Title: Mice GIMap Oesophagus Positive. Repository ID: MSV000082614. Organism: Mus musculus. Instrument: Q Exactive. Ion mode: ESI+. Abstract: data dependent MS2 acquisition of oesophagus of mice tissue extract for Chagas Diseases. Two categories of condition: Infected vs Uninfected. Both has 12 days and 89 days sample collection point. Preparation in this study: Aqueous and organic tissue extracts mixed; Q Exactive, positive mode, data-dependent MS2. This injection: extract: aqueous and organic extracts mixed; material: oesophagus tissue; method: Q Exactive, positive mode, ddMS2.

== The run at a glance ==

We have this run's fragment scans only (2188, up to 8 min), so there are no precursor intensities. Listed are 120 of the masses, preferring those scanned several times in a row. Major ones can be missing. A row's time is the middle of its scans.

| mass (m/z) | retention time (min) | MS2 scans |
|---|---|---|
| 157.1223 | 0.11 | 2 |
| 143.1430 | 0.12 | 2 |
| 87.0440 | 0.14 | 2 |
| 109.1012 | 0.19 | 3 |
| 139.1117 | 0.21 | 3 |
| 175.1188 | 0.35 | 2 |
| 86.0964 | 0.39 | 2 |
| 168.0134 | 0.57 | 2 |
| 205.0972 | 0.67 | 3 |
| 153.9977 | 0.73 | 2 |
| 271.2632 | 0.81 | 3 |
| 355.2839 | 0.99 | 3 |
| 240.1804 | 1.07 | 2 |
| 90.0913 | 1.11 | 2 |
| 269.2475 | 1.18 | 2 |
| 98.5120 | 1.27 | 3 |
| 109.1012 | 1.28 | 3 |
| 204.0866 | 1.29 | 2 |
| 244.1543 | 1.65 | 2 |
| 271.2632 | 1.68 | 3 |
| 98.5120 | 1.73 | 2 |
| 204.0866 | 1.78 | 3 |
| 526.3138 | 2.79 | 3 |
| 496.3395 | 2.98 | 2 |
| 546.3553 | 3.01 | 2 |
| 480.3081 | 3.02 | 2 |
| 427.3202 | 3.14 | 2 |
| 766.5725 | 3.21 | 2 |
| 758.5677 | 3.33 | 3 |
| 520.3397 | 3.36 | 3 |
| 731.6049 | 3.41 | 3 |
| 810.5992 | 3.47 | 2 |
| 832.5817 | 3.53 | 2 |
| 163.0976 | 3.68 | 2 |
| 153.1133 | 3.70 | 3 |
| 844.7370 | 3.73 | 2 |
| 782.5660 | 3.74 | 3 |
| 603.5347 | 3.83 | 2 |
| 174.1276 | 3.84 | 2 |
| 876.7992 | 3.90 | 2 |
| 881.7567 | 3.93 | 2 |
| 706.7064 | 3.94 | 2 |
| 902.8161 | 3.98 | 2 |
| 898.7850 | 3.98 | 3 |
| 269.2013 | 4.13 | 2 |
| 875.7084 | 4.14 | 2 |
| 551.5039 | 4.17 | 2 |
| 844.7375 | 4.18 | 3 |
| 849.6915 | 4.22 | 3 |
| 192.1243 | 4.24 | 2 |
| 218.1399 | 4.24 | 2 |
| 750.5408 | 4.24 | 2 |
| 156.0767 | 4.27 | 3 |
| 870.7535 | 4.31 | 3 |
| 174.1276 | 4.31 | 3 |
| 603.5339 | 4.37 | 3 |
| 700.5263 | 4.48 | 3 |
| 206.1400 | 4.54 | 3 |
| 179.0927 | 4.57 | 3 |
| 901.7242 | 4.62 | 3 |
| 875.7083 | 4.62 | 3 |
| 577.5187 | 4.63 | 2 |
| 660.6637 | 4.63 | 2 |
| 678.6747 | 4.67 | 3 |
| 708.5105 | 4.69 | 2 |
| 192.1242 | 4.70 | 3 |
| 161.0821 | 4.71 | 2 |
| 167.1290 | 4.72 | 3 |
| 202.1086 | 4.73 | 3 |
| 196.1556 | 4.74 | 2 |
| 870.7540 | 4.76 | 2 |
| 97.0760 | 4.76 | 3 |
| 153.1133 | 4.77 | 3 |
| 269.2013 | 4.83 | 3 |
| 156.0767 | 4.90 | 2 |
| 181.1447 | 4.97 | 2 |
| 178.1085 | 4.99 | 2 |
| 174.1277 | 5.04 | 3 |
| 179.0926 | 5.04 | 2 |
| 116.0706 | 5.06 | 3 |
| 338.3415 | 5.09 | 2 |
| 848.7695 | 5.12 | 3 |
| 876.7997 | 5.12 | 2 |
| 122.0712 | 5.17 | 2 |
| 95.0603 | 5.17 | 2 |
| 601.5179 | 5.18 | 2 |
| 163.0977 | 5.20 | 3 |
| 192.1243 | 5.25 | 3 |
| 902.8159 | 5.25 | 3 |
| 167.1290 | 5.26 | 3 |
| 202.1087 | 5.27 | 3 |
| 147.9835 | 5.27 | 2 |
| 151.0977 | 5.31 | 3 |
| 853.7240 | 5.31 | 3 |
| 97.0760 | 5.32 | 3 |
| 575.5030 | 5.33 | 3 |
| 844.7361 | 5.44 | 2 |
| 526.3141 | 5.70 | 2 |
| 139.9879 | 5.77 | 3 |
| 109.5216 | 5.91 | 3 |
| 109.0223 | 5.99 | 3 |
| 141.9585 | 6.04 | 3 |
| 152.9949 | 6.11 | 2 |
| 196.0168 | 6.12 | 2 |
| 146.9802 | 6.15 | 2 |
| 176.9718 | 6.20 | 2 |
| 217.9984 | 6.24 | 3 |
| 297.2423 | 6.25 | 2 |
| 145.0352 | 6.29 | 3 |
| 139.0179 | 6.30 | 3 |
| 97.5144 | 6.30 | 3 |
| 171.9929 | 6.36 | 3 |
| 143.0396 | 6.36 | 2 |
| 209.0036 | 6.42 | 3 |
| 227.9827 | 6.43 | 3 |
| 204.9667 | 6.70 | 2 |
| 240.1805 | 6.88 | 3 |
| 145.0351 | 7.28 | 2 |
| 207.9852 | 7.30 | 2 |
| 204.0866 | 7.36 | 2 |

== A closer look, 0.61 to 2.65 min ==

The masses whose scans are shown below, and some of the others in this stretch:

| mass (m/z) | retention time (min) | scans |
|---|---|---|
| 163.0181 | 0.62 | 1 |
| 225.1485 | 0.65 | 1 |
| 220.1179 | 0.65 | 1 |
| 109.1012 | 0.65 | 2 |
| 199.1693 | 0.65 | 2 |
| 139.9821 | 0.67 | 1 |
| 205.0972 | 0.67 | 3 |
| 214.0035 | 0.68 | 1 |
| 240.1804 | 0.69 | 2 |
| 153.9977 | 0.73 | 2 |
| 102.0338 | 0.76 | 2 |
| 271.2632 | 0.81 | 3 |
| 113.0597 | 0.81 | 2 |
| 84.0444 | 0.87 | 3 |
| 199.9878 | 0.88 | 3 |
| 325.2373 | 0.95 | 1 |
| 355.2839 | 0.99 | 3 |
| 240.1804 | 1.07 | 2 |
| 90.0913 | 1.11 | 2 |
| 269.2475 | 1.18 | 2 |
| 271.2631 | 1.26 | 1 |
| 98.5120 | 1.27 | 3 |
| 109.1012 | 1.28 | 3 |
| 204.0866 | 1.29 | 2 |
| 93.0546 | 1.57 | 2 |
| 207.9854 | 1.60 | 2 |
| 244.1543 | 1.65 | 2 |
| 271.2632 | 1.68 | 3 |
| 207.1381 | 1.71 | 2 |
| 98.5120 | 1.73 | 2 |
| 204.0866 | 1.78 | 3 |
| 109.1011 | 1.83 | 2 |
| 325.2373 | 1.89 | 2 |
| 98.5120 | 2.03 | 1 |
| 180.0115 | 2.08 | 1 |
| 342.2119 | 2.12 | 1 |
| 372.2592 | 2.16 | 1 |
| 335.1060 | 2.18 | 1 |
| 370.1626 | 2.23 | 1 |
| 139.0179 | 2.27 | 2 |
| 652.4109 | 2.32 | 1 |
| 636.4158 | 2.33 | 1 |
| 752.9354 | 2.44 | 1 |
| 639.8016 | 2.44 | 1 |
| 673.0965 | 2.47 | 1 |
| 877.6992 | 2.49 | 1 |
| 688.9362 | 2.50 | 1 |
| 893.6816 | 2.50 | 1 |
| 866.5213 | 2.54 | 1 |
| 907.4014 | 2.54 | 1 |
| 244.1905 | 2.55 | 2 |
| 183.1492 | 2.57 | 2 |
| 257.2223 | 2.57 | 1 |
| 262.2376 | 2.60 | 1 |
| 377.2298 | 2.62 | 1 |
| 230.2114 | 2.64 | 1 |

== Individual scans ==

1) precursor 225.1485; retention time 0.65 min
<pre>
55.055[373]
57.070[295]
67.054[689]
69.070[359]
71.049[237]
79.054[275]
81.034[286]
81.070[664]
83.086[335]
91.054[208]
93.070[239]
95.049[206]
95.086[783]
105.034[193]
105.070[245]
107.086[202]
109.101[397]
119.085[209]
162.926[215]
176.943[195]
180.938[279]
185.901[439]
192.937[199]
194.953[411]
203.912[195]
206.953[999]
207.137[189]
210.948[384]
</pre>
C13H21O3+; most likely C13H20O3 as [M+H]+. No structure assigned. Confidence 0.77.
Peak formulas, by exact mass:
  207.137 C13H19O2+
  119.085 C9H11+
  109.101 C8H13+
  107.086 C8H11+
  105.070 C8H9+
  105.034 C7H5O+
  95.086 C7H11+
  95.049 C6H7O+
  93.070 C7H9+
  91.054 C7H7+
  83.086 C6H11+
  81.070 C6H9+
  81.034 C5H5O+
  79.054 C6H7+
  71.049 C4H7O+
  69.070 C5H9+
  67.054 C5H7+
  57.070 C4H9+
  55.055 C4H7+

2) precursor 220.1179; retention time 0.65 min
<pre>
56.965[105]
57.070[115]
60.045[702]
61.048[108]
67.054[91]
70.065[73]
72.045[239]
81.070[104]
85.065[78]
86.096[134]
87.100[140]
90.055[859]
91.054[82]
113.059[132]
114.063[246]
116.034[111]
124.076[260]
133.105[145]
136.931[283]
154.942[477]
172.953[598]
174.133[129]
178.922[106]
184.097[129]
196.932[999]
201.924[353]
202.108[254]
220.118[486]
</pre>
[M+H]+ of C9H17NO5; best candidate, uncertain: pantothenic acid, CC(C)(CO)C(O)C(=O)NCCC(=O)O.

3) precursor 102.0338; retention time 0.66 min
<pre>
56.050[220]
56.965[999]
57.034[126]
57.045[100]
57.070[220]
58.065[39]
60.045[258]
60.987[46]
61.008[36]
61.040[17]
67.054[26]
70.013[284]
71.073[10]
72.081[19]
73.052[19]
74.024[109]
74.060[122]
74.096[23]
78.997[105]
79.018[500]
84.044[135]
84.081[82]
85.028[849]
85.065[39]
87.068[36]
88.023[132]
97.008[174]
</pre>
Formula: undetermined. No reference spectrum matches.

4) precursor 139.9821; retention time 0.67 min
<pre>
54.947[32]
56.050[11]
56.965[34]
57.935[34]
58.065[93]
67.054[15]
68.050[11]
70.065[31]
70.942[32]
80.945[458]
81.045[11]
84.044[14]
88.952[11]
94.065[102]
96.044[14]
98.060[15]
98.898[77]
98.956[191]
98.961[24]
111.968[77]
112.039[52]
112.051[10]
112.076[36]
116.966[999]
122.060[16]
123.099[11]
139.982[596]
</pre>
Reads as inorganic or metal-containing ion. Confidence 0.80.

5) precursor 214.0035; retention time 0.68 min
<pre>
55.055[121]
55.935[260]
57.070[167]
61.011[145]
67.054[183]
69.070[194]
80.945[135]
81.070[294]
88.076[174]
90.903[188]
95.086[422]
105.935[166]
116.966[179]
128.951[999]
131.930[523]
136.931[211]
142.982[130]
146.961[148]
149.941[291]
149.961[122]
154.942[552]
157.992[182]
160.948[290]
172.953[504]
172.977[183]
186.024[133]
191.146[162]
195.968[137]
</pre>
Reads as inorganic or metal-containing ion. Confidence 0.80.

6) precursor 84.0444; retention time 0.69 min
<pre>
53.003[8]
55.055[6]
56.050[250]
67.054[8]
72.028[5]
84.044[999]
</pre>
C4H6NO+; most likely C4H5NO as [M+H]+. No structure assigned. Confidence 0.80.
Peak formulas, by exact mass:
  84.044 precursor
  56.050 C3H6N+

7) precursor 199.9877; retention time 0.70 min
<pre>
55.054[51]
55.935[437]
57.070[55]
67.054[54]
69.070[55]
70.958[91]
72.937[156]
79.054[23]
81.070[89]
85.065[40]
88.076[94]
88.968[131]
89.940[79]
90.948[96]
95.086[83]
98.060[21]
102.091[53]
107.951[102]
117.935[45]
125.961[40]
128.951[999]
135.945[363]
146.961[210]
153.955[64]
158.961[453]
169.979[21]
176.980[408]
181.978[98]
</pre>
Reads as inorganic or metal-containing ion. Confidence 0.80.

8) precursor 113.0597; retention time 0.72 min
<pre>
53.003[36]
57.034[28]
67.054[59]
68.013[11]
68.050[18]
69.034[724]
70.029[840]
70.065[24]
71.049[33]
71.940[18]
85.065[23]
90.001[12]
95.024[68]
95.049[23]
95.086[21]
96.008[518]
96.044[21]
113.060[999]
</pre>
C6H9O2+; most likely C6H8O2 as [M+H]+. No structure assigned.

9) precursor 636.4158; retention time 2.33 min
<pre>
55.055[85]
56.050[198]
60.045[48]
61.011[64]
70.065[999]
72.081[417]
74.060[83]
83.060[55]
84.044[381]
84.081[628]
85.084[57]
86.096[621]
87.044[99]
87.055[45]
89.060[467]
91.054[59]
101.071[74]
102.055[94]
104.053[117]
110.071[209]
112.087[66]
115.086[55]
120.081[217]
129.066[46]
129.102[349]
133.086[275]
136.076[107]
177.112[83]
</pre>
Ion formula probably C28H62NO14+. This spectrum alone may not be enough to confirm it. Confidence 0.64.
Peak formulas, by exact mass:
  177.112 C8H17O4+
  133.086 C6H13O3+
  91.054 C7H7+
  89.060 C4H9O2+
  87.044 C4H7O2+
  55.055 C4H7+

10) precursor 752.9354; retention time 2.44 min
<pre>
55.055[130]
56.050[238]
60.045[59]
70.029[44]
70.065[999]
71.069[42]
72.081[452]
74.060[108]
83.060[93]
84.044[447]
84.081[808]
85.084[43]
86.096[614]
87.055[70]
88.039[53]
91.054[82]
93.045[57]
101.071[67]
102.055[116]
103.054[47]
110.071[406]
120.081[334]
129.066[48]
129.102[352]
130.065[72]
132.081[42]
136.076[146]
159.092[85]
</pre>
Low-mass fragments fit 159.092 C10H11N2+, 136.076 C8H10NO+, 130.065 C9H8N+, 129.102 C6H13N2O+, 120.081 C8H10N+, 110.071 C5H8N3+, 102.055 C4H8NO2+, 101.071 C4H9N2O+, 93.045 C5H5N2+, 91.054 C7H7+, 88.039 C3H6NO2+, 87.055 C3H7N2O+, 86.096 C5H12N+, 84.081 C5H10N+, 84.044 C4H6NO+, 83.060 C4H7N2+, 74.060 C3H8NO+, 72.081 C4H10N+, 70.065 C4H8N+, 60.045 C2H6NO+, 56.050 C3H6N+, 55.055 C4H7+. Formula: undetermined. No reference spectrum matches.

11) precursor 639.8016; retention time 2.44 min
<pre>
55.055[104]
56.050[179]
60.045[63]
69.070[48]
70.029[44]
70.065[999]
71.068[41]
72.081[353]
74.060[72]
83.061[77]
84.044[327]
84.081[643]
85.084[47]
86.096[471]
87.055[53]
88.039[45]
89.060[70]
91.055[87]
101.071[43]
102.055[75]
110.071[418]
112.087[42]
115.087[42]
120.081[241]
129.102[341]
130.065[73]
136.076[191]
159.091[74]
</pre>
Low-mass fragments fit 136.076 C8H10NO+, 130.065 C9H8N+, 129.102 C6H13N2O+, 120.081 C8H10N+, 110.071 C5H8N3+, 102.055 C4H8NO2+, 91.055 C7H7+, 89.060 C4H9O2+, 87.055 C3H7N2O+, 86.096 C5H12N+, 84.081 C5H10N+, 84.044 C4H6NO+, 83.061 C4H7N2+, 74.060 C3H8NO+, 72.081 C4H10N+, 70.065 C4H8N+, 60.045 C2H6NO+, 56.050 C3H6N+, 55.055 C4H7+. Formula: undetermined. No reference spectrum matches.

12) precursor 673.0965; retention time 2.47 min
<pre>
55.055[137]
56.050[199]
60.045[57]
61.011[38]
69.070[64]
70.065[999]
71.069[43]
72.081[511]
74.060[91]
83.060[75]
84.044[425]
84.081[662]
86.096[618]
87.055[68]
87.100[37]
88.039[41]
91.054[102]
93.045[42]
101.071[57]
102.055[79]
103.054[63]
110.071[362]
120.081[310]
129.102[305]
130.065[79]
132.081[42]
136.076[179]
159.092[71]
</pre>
Low-mass fragments fit 159.092 C10H11N2+, 136.076 C8H10NO+, 130.065 C9H8N+, 129.102 C6H13N2O+, 120.081 C8H10N+, 110.071 C5H8N3+, 103.054 C8H7+, 102.055 C4H8NO2+, 101.071 C4H9N2O+, 91.054 C7H7+, 87.055 C3H7N2O+, 86.096 C5H12N+, 84.081 C5H10N+, 84.044 C4H6NO+, 83.060 C4H7N2+, 74.060 C3H8NO+, 72.081 C4H10N+, 70.065 C4H8N+, 69.070 C5H9+, 60.045 C2H6NO+, 56.050 C3H6N+, 55.055 C4H7+. Formula: undetermined. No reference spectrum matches.

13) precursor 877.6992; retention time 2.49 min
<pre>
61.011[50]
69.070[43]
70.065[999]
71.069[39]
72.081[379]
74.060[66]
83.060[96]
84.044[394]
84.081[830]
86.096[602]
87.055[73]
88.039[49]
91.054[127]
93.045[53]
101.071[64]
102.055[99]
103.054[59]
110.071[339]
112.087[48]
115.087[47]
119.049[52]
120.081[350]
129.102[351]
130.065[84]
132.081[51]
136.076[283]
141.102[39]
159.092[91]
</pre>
Low-mass fragments fit 159.092 C10H11N2+, 136.076 C8H10NO+, 132.081 C9H10N+, 130.065 C9H8N+, 129.102 C6H13N2O+, 120.081 C8H10N+, 110.071 C5H8N3+, 103.054 C8H7+, 102.055 C4H8NO2+, 101.071 C4H9N2O+, 93.045 C5H5N2+, 91.054 C7H7+, 87.055 C3H7N2O+, 86.096 C5H12N+, 84.081 C5H10N+, 84.044 C4H6NO+, 83.060 C4H7N2+, 74.060 C3H8NO+, 72.081 C4H10N+, 70.065 C4H8N+. Formula: undetermined. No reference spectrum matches.

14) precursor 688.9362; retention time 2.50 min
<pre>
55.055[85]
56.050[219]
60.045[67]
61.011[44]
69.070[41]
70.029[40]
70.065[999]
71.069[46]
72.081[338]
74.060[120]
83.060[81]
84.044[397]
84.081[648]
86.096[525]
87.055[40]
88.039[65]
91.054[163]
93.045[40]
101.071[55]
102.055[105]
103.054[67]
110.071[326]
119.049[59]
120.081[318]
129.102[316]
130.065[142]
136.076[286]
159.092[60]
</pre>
Low-mass fragments fit 159.092 C10H11N2+, 136.076 C8H10NO+, 130.065 C9H8N+, 129.102 C6H13N2O+, 120.081 C8H10N+, 110.071 C5H8N3+, 103.054 C8H7+, 102.055 C4H8NO2+, 101.071 C4H9N2O+, 91.054 C7H7+, 88.039 C3H6NO2+, 86.096 C5H12N+, 84.081 C5H10N+, 84.044 C4H6NO+, 83.060 C4H7N2+, 74.060 C3H8NO+, 72.081 C4H10N+, 70.065 C4H8N+, 60.045 C2H6NO+, 56.050 C3H6N+, 55.055 C4H7+. Formula: undetermined. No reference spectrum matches.

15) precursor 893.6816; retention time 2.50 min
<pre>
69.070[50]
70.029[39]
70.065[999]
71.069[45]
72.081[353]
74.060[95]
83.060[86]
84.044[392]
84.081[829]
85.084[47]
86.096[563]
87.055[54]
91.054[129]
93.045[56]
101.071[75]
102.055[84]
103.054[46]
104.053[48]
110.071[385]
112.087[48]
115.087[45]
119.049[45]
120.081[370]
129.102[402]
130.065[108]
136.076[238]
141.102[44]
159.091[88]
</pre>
Low-mass fragments fit 159.091 C10H11N2+, 136.076 C8H10NO+, 130.065 C9H8N+, 129.102 C6H13N2O+, 120.081 C8H10N+, 110.071 C5H8N3+, 102.055 C4H8NO2+, 101.071 C4H9N2O+, 93.045 C5H5N2+, 91.054 C7H7+, 87.055 C3H7N2O+, 86.096 C5H12N+, 84.081 C5H10N+, 84.044 C4H6NO+, 83.060 C4H7N2+, 74.060 C3H8NO+, 72.081 C4H10N+, 70.065 C4H8N+. Formula: undetermined. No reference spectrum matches.

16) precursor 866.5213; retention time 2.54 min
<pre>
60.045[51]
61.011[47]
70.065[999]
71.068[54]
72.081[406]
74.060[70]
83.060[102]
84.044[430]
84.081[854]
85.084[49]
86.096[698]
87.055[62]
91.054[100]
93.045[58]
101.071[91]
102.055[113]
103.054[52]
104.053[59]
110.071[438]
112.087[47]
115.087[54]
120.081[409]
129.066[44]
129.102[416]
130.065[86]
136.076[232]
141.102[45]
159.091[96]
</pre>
Low-mass fragments fit 159.091 C10H11N2+, 136.076 C8H10NO+, 130.065 C9H8N+, 129.102 C6H13N2O+, 120.081 C8H10N+, 115.087 C5H11N2O+, 110.071 C5H8N3+, 103.054 C8H7+, 102.055 C4H8NO2+, 101.071 C4H9N2O+, 93.045 C5H5N2+, 91.054 C7H7+, 87.055 C3H7N2O+, 86.096 C5H12N+, 84.081 C5H10N+, 84.044 C4H6NO+, 83.060 C4H7N2+, 74.060 C3H8NO+, 72.081 C4H10N+, 70.065 C4H8N+, 60.045 C2H6NO+. Formula: undetermined. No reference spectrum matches.

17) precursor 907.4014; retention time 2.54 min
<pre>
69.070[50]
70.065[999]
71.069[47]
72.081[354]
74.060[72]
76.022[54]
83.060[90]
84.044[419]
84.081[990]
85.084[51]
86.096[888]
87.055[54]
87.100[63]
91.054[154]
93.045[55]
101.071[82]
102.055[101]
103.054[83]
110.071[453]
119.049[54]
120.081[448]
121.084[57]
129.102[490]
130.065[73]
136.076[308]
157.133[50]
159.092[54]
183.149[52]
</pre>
Low-mass fragments fit 159.092 C10H11N2+, 136.076 C8H10NO+, 130.065 C9H8N+, 129.102 C6H13N2O+, 120.081 C8H10N+, 110.071 C5H8N3+, 103.054 C8H7+, 102.055 C4H8NO2+, 101.071 C4H9N2O+, 93.045 C5H5N2+, 91.054 C7H7+, 87.055 C3H7N2O+, 86.096 C5H12N+, 84.081 C5H10N+, 84.044 C4H6NO+, 83.060 C4H7N2+, 74.060 C3H8NO+, 72.081 C4H10N+, 70.065 C4H8N+, 69.070 C5H9+. Formula: undetermined. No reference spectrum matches.

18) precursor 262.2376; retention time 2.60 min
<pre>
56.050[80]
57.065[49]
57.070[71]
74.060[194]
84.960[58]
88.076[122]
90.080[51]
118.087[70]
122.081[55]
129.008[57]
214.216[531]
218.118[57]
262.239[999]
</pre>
[M+H]+ of C14H31NO3; a weak lead is N,N-bis(2-hydroxyethyl)decan-1-amine oxide, CCCCCCCCCC[N+]([O-])(CCO)CCO or something close to it. Confidence 0.62.
Peak formulas, by exact mass:
  262.239 precursor
  214.216 C13H28NO+
  122.081 C4H12NO3+
  118.087 C5H12NO2+
  88.076 C4H10NO+
  74.060 C3H8NO+
  57.070 C4H9+
  56.050 C3H6N+

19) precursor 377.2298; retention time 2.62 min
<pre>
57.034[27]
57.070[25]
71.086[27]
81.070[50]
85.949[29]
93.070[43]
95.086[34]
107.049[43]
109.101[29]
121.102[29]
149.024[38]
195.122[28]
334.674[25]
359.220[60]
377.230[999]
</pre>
Ion formula probably C20H34NaO5+. Confidence 0.84.
Possible structures for C20H34O5 [M+Na]+ (probability):
  Prostaglandin H1, CCCCCC(O)C=CC1C2CC(OO2)C1CCCCCCC(=O)O 0.04
  PGD1, CCCCCC(O)C=CC1C(=O)CC(O)C1CCCCCCC(=O)O 0.04
  alprostadil, CCCCCC(O)C=CC1C(O)CC(=O)C1CCCCCCC(=O)O 0.04
  something else 0.88
Peak formulas, by exact mass:
  377.230 precursor
  359.220 C20H32NaO4+
  195.122 C8H19O5+
  121.102 C9H13+
  109.101 C8H13+
  107.049 C7H7O+
  95.086 C7H11+
  93.070 C7H9+
  81.070 C6H9+
  71.086 C5H11+
  57.070 C4H9+
  57.034 C3H5O+

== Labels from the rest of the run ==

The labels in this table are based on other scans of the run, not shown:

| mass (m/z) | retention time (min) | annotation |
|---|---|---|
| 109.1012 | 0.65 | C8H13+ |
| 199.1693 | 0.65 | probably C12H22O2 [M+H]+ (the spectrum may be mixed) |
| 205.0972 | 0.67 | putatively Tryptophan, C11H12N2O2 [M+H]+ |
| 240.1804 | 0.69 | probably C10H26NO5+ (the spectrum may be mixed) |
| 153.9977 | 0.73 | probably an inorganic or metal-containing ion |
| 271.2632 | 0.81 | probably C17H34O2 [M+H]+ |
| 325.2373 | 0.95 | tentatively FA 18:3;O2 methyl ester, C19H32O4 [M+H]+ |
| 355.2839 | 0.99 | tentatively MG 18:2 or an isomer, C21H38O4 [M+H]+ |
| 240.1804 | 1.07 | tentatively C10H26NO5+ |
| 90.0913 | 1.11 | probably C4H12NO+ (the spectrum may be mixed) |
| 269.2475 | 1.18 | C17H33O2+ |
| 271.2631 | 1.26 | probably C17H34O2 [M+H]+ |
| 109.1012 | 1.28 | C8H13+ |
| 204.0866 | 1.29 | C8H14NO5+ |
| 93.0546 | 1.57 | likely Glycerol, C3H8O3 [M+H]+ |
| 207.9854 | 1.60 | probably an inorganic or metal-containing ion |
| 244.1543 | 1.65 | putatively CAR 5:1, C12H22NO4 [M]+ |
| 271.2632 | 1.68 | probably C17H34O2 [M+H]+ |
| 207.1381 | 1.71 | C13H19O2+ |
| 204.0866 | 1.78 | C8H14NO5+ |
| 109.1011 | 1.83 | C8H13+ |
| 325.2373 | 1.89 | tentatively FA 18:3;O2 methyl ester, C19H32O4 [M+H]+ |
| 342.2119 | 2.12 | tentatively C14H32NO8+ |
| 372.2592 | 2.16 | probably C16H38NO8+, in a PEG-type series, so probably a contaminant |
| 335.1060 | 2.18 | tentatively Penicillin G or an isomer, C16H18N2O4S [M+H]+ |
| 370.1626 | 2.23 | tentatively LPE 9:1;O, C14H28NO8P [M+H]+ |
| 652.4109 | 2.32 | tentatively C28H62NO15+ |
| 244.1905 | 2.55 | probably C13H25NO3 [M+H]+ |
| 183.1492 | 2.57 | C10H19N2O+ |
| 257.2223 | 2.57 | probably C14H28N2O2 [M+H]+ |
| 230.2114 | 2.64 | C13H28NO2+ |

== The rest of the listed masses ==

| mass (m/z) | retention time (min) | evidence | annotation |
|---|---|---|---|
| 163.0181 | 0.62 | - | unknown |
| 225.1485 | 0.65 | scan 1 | probably C13H20O3 [M+H]+ |
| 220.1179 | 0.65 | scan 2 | tentatively pantothenic acid, C9H17NO5 [M+H]+ |
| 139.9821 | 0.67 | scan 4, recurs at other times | probably an inorganic or metal-containing ion (perhaps background, or a peak's tail) |
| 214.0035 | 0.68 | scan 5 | probably an inorganic or metal-containing ion |
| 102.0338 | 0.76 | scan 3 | unknown |
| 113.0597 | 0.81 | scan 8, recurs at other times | probably C6H8O2 [M+H]+ (perhaps background, or a peak's tail) |
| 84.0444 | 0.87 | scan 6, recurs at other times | probably C4H5NO [M+H]+ (perhaps background, or a peak's tail) |
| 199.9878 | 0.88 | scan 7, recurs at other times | probably an inorganic or metal-containing ion (perhaps background, or a peak's tail) |
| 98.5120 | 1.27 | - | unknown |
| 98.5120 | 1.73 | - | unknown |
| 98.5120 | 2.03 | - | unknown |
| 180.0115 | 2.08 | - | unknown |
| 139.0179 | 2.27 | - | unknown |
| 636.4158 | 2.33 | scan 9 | tentatively C28H62NO14+, in a PEG-type series, so probably a contaminant |
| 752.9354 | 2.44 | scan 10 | unknown |
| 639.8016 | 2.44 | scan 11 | unknown |
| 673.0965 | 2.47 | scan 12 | unknown |
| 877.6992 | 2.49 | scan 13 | unknown |
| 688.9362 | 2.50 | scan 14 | unknown |
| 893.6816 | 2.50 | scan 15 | unknown |
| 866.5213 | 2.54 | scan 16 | unknown |
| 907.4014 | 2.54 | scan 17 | unknown |
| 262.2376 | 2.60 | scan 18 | tentatively N,N-bis(2-hydroxyethyl)decan-1-amine oxide or an isomer, C14H31NO3 [M+H]+, usually a lab contaminant |
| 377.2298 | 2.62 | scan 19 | tentatively C20H34NaO5+ |